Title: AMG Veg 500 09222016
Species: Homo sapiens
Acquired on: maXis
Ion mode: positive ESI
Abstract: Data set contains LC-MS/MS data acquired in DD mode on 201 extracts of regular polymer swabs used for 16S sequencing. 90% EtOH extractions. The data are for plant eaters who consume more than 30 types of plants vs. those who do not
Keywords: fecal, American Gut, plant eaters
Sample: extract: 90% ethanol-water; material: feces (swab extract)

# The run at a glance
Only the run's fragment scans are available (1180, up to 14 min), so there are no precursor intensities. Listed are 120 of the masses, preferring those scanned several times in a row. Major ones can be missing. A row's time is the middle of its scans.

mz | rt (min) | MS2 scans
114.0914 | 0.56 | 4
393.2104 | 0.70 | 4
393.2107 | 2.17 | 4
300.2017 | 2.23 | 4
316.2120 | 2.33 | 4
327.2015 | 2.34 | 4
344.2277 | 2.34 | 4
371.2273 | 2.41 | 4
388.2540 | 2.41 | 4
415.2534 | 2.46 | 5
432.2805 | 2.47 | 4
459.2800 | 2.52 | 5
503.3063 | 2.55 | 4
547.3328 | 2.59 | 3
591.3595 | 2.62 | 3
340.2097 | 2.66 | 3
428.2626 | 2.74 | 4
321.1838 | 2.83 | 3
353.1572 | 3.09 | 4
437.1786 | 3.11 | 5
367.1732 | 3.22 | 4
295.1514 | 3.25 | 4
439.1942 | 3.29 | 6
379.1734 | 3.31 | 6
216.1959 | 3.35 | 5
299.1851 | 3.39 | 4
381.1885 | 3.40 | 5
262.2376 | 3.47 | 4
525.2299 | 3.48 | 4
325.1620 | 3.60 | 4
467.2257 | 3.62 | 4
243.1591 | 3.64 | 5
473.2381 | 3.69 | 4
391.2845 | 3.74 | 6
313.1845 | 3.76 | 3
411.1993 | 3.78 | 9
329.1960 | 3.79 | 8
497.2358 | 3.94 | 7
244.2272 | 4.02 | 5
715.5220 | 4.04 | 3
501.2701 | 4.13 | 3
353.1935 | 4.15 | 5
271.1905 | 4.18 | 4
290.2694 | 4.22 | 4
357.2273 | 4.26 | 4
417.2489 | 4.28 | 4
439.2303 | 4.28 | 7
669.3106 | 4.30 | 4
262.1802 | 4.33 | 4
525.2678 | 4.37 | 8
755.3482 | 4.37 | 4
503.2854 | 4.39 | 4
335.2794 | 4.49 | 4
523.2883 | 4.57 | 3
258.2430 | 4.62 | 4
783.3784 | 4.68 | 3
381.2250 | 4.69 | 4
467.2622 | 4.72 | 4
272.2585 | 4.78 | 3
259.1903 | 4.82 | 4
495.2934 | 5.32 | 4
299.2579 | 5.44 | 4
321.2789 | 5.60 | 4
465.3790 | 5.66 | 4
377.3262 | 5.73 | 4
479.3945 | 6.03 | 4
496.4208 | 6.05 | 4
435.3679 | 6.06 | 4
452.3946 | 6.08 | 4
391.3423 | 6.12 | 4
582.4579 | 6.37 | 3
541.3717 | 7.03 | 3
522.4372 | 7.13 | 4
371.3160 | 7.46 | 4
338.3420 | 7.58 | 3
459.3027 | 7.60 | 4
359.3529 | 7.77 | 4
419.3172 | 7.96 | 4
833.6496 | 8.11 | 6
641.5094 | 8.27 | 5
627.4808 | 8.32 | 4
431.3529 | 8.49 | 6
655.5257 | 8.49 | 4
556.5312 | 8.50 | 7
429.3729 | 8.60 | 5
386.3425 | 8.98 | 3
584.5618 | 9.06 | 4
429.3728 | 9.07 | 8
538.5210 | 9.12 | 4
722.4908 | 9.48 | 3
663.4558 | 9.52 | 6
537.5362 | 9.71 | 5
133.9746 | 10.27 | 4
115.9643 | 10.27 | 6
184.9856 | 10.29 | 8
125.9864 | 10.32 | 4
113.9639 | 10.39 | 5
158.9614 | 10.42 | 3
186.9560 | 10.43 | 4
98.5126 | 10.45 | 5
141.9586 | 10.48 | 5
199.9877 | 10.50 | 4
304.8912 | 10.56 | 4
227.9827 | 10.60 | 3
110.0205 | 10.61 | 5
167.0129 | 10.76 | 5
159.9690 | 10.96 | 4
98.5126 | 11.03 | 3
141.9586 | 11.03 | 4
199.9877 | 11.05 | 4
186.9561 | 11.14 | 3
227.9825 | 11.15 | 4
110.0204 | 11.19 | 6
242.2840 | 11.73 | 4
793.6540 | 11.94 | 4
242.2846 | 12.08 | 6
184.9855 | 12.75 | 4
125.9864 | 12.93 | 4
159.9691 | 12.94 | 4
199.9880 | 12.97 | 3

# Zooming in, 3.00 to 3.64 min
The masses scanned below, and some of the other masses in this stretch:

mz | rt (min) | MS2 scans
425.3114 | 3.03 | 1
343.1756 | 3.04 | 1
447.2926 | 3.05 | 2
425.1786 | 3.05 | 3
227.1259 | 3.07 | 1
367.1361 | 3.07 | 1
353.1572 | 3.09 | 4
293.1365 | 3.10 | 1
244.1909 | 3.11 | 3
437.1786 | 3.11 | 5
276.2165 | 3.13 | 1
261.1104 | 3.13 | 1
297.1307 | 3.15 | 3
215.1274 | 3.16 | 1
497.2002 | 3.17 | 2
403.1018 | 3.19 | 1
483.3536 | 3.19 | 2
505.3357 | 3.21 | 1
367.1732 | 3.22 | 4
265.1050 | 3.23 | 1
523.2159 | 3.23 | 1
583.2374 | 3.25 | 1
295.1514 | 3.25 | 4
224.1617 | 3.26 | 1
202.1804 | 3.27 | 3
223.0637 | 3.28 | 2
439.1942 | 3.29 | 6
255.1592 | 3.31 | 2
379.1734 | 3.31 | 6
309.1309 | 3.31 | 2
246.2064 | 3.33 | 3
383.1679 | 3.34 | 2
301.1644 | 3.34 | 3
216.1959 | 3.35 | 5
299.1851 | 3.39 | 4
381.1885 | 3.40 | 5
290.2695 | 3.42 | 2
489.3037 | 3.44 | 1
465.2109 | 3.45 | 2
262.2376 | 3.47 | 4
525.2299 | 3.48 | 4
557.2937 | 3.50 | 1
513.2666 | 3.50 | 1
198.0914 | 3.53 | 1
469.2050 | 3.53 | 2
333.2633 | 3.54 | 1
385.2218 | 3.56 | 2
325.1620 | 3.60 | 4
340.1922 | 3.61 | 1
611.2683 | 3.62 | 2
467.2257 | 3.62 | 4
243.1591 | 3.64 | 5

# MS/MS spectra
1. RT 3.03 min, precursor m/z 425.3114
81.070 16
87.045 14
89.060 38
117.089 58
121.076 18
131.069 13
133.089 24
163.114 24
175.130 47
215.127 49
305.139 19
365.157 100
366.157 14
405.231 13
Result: Ion formula probably C21H45O8+.

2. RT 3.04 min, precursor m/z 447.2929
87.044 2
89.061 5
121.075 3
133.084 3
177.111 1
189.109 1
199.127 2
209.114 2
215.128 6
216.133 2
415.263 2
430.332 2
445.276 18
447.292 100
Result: Ion formula probably C21H44NaO8+. Another ion of the same compound would help confirm this.

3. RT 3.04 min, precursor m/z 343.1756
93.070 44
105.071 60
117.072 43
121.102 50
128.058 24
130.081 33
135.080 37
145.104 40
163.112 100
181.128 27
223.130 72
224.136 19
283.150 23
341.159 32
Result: C17H27O7+; most likely C17H26O7 as [M+H]+. No structure assigned.

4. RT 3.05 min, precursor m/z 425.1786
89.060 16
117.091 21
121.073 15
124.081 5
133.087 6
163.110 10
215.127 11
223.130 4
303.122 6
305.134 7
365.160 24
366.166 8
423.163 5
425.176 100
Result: Ion formula probably C19H30NaO9+. This scan alone may not settle the call. (p = 0.76).
Peak formulas, by exact mass:
425.176 C19H30NaO9+ (precursor)
365.160 C19H25O7+
303.122 C17H19O5+
223.130 C11H20NaO3+
163.110 C9H16NaO+
133.087 C6H13O3+
117.091 C6H13O2+
89.060 C4H9O2+

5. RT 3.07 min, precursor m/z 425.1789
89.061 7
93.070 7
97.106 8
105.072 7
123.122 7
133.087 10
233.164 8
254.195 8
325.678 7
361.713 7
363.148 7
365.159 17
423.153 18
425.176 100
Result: Mass differences fit C2H4O2 to 365.159. Low-mass fragments fit 133.087 C6H13O3+, 93.070 C7H9+. Often a marker: 133.087 (polyethylene glycol unit); isomers are possible. No confident formula. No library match.

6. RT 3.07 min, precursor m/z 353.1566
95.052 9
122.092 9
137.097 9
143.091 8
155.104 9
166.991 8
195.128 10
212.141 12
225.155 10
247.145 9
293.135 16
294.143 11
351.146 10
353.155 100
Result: Mass differences fit C2H4O2 to 293.135. No confident formula. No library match.

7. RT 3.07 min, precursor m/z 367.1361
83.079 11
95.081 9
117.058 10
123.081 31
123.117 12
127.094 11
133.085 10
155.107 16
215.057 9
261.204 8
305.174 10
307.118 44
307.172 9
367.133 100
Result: Low-mass fragments fit 123.117 C9H15+, 123.081 C8H11O+. No confident formula. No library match.

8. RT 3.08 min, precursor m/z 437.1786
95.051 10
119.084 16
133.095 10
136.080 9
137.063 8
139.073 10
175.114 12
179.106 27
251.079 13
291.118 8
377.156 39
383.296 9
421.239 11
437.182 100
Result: No confident formula. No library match.

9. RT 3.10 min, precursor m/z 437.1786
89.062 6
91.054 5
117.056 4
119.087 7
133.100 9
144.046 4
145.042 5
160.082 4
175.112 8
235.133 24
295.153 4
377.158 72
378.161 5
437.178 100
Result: Ion formula probably C20H30NaO9+. (p = 0.67).
Peak formulas, by exact mass:
437.178 C20H30NaO9+ (precursor)
377.158 C18H26NaO7+
235.133 C14H19O3+
175.112 C12H15O+
91.054 C7H7+

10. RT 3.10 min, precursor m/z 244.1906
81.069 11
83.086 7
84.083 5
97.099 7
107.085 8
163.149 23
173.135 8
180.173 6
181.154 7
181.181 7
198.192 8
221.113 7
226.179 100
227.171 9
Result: Tentatively N-Undecanoylglycine, CCCCCCCCCCC(=O)NCC(=O)O or a related isomer (C13H25NO3, [M+H]+). (p = 0.60).
Peak formulas, by exact mass:
226.179 C13H24NO2+
163.149 C12H19+
107.085 C8H11+
83.086 C6H11+

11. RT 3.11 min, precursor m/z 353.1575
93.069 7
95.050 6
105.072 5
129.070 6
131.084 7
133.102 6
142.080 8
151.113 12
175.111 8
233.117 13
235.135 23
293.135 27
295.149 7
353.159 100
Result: Ion formula probably C16H26NaO7+. This scan alone may not settle the call.

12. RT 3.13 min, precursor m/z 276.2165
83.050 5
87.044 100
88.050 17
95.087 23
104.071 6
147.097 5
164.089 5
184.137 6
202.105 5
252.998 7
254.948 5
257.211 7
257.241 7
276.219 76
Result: Low-mass fragments fit 104.071 C4H10NO2+, 87.044 C4H7O2+. Ranked ion formulas (unconfirmed): C14H30NO4+ 0.10. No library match.

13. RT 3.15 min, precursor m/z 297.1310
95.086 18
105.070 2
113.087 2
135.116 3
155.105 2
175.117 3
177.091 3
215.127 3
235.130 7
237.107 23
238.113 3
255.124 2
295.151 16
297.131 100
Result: C13H22NaO6+; most likely C13H22O6 as [M+Na]+. No structure assigned.

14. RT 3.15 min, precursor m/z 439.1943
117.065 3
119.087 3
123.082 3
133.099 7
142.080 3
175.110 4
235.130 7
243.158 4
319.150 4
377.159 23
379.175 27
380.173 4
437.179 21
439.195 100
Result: Ion formula probably C20H32NaO9+.

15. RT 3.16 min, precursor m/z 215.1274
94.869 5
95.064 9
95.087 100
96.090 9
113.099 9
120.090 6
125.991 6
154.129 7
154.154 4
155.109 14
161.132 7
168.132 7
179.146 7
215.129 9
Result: C11H19O4+; most likely C11H18O4 as [M+H]+. No structure assigned. This scan alone may not settle the call. (p = 0.84).
Peak formulas, by exact mass:
215.129 C11H19O4+ (precursor)
95.087 C7H11+

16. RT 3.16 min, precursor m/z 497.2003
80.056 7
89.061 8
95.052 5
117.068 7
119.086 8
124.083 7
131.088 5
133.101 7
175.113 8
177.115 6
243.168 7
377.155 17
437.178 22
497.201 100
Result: Mass differences fit C2H4O2 to 437.178. Low-mass fragments fit 133.101 C10H13+, 119.086 C9H11+. No confident formula. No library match.

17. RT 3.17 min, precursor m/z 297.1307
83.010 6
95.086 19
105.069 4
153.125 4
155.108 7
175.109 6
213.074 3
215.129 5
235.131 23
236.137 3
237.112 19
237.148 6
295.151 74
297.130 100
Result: C13H22NaO6+; most likely C13H22O6 as [M+Na]+. No structure assigned.

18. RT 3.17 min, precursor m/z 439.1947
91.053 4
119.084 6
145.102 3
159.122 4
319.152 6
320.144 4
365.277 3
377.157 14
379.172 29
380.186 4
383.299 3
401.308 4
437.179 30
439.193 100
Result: Ion formula probably C20H32NaO9+. (p = 0.52).
Peak formulas, by exact mass:
439.193 C20H32NaO9+ (precursor)
379.172 C18H28NaO7+
377.157 C18H26NaO7+
319.152 C16H24NaO5+
145.102 C11H13+

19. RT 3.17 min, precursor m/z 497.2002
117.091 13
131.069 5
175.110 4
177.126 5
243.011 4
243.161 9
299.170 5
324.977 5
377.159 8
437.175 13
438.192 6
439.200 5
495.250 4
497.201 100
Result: Low-mass fragments fit 117.091 C6H13O2+. No confident formula. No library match.

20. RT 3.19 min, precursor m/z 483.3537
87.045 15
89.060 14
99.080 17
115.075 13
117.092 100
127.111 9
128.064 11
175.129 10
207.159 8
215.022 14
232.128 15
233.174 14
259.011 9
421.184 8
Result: [M+H]+ of C24H50O9, probably PPG (8), CC(O)COC(C)COC(C)COC(C)COC(C)COC(C)COC(C)COC(C)CO. (p = 0.83). Class: Organooxygen compounds.
Peak formulas, by exact mass:
233.174 C12H25O4+
207.159 C10H23O4+ (*COC(C)COC(C)COC(C)CO)
117.092 C6H13O2+
115.075 C6H11O2+
99.080 C6H11O+
89.060 C4H9O2+ (*COC(C)CO)
Possible structures for C24H50O9 [M+H]+ (probability):
PPG (8), CC(O)COC(C)COC(C)COC(C)COC(C)COC(C)COC(C)COC(C)CO: 0.83
CC(O)COC(C)COC(C)COC(C)COCC(C)OCC(C)OCC(C)OCC(C)O: 0.04
other: 0.13

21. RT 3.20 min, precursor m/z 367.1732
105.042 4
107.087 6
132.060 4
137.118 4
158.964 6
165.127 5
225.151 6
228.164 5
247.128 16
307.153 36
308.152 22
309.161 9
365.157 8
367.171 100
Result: Ion formula probably C17H28NaO7+. This scan alone may not settle the call.

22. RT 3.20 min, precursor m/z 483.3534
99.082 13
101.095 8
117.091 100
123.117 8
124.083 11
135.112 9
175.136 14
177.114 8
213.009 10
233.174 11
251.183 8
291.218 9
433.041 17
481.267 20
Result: [M+H]+ of C24H50O9, probably PPG (8), CC(O)COC(C)COC(C)COC(C)COC(C)COC(C)COC(C)COC(C)CO. (p = 0.83). Class: Organooxygen compounds.
Peak formulas, by exact mass:
291.218 C15H31O5+
233.174 C12H25O4+
123.117 C9H15+
117.091 C6H13O2+
Possible structures for C24H50O9 [M+H]+ (probability):
PPG (8), CC(O)COC(C)COC(C)COC(C)COC(C)COC(C)COC(C)COC(C)CO: 0.83
CC(O)COC(C)COC(C)COC(C)COCC(C)OCC(C)OCC(C)OCC(C)O: 0.05
other: 0.12

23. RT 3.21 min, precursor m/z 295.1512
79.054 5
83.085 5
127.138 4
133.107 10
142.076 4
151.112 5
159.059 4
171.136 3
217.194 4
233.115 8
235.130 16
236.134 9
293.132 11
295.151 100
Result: Ion formula probably C14H24NaO5+.

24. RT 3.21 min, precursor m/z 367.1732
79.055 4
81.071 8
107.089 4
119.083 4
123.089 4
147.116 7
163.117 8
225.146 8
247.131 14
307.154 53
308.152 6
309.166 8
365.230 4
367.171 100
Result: Ion formula probably C17H28NaO7+. (p = 0.57).
Peak formulas, by exact mass:
367.171 C17H28NaO7+ (precursor)
309.166 C15H26NaO5+
307.154 C17H23O5+
247.131 C13H20NaO3+
225.146 C11H22NaO3+
147.116 C11H15+
81.071 C6H9+
79.055 C6H7+

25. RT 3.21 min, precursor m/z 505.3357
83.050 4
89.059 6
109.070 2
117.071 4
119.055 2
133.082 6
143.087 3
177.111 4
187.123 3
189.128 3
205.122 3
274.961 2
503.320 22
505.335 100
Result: Comes out with scan 20, and together they fit one molecule, C24H50O9, as [M+H]+ there and [M+Na]+ here. So this ion is probably C24H50NaO9+.

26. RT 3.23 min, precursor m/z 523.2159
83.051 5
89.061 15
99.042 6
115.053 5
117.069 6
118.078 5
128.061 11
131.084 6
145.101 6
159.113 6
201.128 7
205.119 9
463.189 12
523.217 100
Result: Low-mass fragments fit 145.101 C11H13+, 117.069 C9H9+. No confident formula. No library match.

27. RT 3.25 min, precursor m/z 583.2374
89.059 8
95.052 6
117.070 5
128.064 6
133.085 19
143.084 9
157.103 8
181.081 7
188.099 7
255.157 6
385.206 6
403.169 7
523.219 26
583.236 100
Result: Mass differences fit C2H4O2 to 523.219. Low-mass fragments fit 117.070 C9H9+, 89.059 C4H9O2+. Often a marker: 89.059 (polyethylene glycol unit); isomers are possible. No confident formula. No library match.

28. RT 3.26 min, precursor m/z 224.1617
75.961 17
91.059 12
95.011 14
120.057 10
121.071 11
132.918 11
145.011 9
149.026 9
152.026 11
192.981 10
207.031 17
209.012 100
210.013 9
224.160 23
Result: Composition C11H23NNaO2+; not identified further. Another ion of the same compound would help confirm this. Much of the strong signal is not assigned to this ion.

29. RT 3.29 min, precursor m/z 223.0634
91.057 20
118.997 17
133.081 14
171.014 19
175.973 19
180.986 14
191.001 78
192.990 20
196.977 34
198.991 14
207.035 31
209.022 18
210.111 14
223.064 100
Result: Reads as siloxane background ion. This scan alone may not settle the call. (p = 0.93)

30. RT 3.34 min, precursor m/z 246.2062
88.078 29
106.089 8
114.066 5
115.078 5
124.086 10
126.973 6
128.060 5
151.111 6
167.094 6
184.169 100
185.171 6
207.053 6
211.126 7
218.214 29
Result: Ion formula probably C13H28NO3+. Another ion of the same compound would help confirm this. (p = 0.60).
Peak formulas, by exact mass:
184.169 C11H22NO+

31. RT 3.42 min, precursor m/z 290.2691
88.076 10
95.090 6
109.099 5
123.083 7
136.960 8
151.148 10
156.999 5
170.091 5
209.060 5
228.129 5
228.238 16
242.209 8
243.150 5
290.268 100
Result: Ion formula probably C16H36NO3+. This scan alone may not settle the call.

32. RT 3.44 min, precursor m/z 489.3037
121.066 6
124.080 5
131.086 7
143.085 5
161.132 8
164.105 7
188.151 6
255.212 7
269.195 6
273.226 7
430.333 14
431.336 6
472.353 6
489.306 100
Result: Low-mass fragments fit 161.132 C12H17+, 143.085 C11H11+, 131.086 C10H11+, 121.066 C8H9O+. No confident formula. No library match.

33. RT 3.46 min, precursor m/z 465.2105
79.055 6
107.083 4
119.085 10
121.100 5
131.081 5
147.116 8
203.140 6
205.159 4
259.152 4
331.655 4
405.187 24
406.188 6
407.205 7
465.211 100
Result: Composition C22H34NaO9+; not identified further. This scan alone may not settle the call.

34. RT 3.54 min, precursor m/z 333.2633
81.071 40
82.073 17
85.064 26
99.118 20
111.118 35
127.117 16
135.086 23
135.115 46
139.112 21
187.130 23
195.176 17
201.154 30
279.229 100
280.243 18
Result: Ion formula probably C18H37O5+.

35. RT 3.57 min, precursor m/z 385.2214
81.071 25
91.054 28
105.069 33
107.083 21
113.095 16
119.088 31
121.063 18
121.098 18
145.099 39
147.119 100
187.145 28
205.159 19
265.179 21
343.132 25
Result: C20H33O7+; most likely C20H32O7 as [M+H]+. No structure assigned. Much of the strong signal is not assigned to this ion.

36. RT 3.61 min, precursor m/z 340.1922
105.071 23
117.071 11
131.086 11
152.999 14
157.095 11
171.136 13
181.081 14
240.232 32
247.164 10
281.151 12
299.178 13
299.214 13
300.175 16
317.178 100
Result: Low-mass fragments fit 131.086 C10H11+. No confident formula. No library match.

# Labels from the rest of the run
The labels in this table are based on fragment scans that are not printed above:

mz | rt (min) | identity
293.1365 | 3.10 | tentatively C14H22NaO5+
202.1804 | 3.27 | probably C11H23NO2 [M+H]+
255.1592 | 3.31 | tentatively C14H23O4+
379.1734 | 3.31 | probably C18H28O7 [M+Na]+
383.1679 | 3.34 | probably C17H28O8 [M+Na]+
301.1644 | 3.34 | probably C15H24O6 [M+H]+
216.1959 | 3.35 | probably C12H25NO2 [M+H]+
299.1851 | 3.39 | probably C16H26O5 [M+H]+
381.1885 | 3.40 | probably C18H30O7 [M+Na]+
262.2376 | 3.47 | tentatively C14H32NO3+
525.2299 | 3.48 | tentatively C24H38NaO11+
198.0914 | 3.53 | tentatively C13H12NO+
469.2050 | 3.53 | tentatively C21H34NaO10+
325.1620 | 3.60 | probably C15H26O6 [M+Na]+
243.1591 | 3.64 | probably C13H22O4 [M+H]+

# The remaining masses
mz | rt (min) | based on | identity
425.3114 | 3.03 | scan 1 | tentatively C21H45O8+
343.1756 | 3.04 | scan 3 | probably C17H26O7 [M+H]+
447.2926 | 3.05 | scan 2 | tentatively C21H44NaO8+
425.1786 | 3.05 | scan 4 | tentatively C19H30NaO9+
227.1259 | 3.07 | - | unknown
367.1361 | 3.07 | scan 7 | unknown
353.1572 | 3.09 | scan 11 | tentatively C16H26NaO7+
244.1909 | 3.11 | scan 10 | tentatively N-Undecanoylglycine or an isomer, C13H25NO3 [M+H]+
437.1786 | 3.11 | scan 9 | tentatively C20H30NaO9+
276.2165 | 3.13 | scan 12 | unknown
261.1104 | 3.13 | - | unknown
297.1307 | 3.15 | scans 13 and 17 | probably C13H22O6 [M+Na]+
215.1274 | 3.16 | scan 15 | probably C11H18O4 [M+H]+
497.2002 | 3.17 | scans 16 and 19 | unknown
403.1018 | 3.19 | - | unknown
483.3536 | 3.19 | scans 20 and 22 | likely PPG (8), C24H50O9 [M+H]+, usually a lab contaminant
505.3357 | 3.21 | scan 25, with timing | probably [M+Na]+ of the molecule that gives 483.3536 (likely PPG (8)), usually a lab contaminant
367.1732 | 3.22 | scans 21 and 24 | tentatively C17H28NaO7+
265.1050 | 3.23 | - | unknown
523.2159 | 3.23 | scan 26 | unknown
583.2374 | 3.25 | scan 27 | unknown
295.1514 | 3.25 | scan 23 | tentatively C14H24NaO5+
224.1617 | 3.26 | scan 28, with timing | probably [M+Na]+ of the molecule that gives 202.1804 (C11H23NO2)
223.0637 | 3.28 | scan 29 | probably a siloxane background ion
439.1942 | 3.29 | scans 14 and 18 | tentatively C20H32NaO9+
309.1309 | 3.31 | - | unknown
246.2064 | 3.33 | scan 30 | tentatively C13H28NO3+
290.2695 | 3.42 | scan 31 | tentatively C16H36NO3+
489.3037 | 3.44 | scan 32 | unknown
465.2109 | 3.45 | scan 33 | probably C22H34NaO9+
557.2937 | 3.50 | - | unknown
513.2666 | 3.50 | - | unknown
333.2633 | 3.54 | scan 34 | tentatively C18H37O5+
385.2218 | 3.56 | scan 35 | probably C20H32O7 [M+H]+ (the spectrum may be mixed)
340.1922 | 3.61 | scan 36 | unknown
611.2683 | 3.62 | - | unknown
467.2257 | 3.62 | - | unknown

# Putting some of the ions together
- At 3.19 min, 2 masses probably come from one molecule, likely PPG (8) (C24H50O9), usually a lab contaminant: 483.3536 [M+H]+ and 505.3357 [M+Na]+.
- At 3.27 min, 2 masses probably come from one molecule, C11H23NO2: 202.1804 [M+H]+ and 224.1617 [M+Na]+.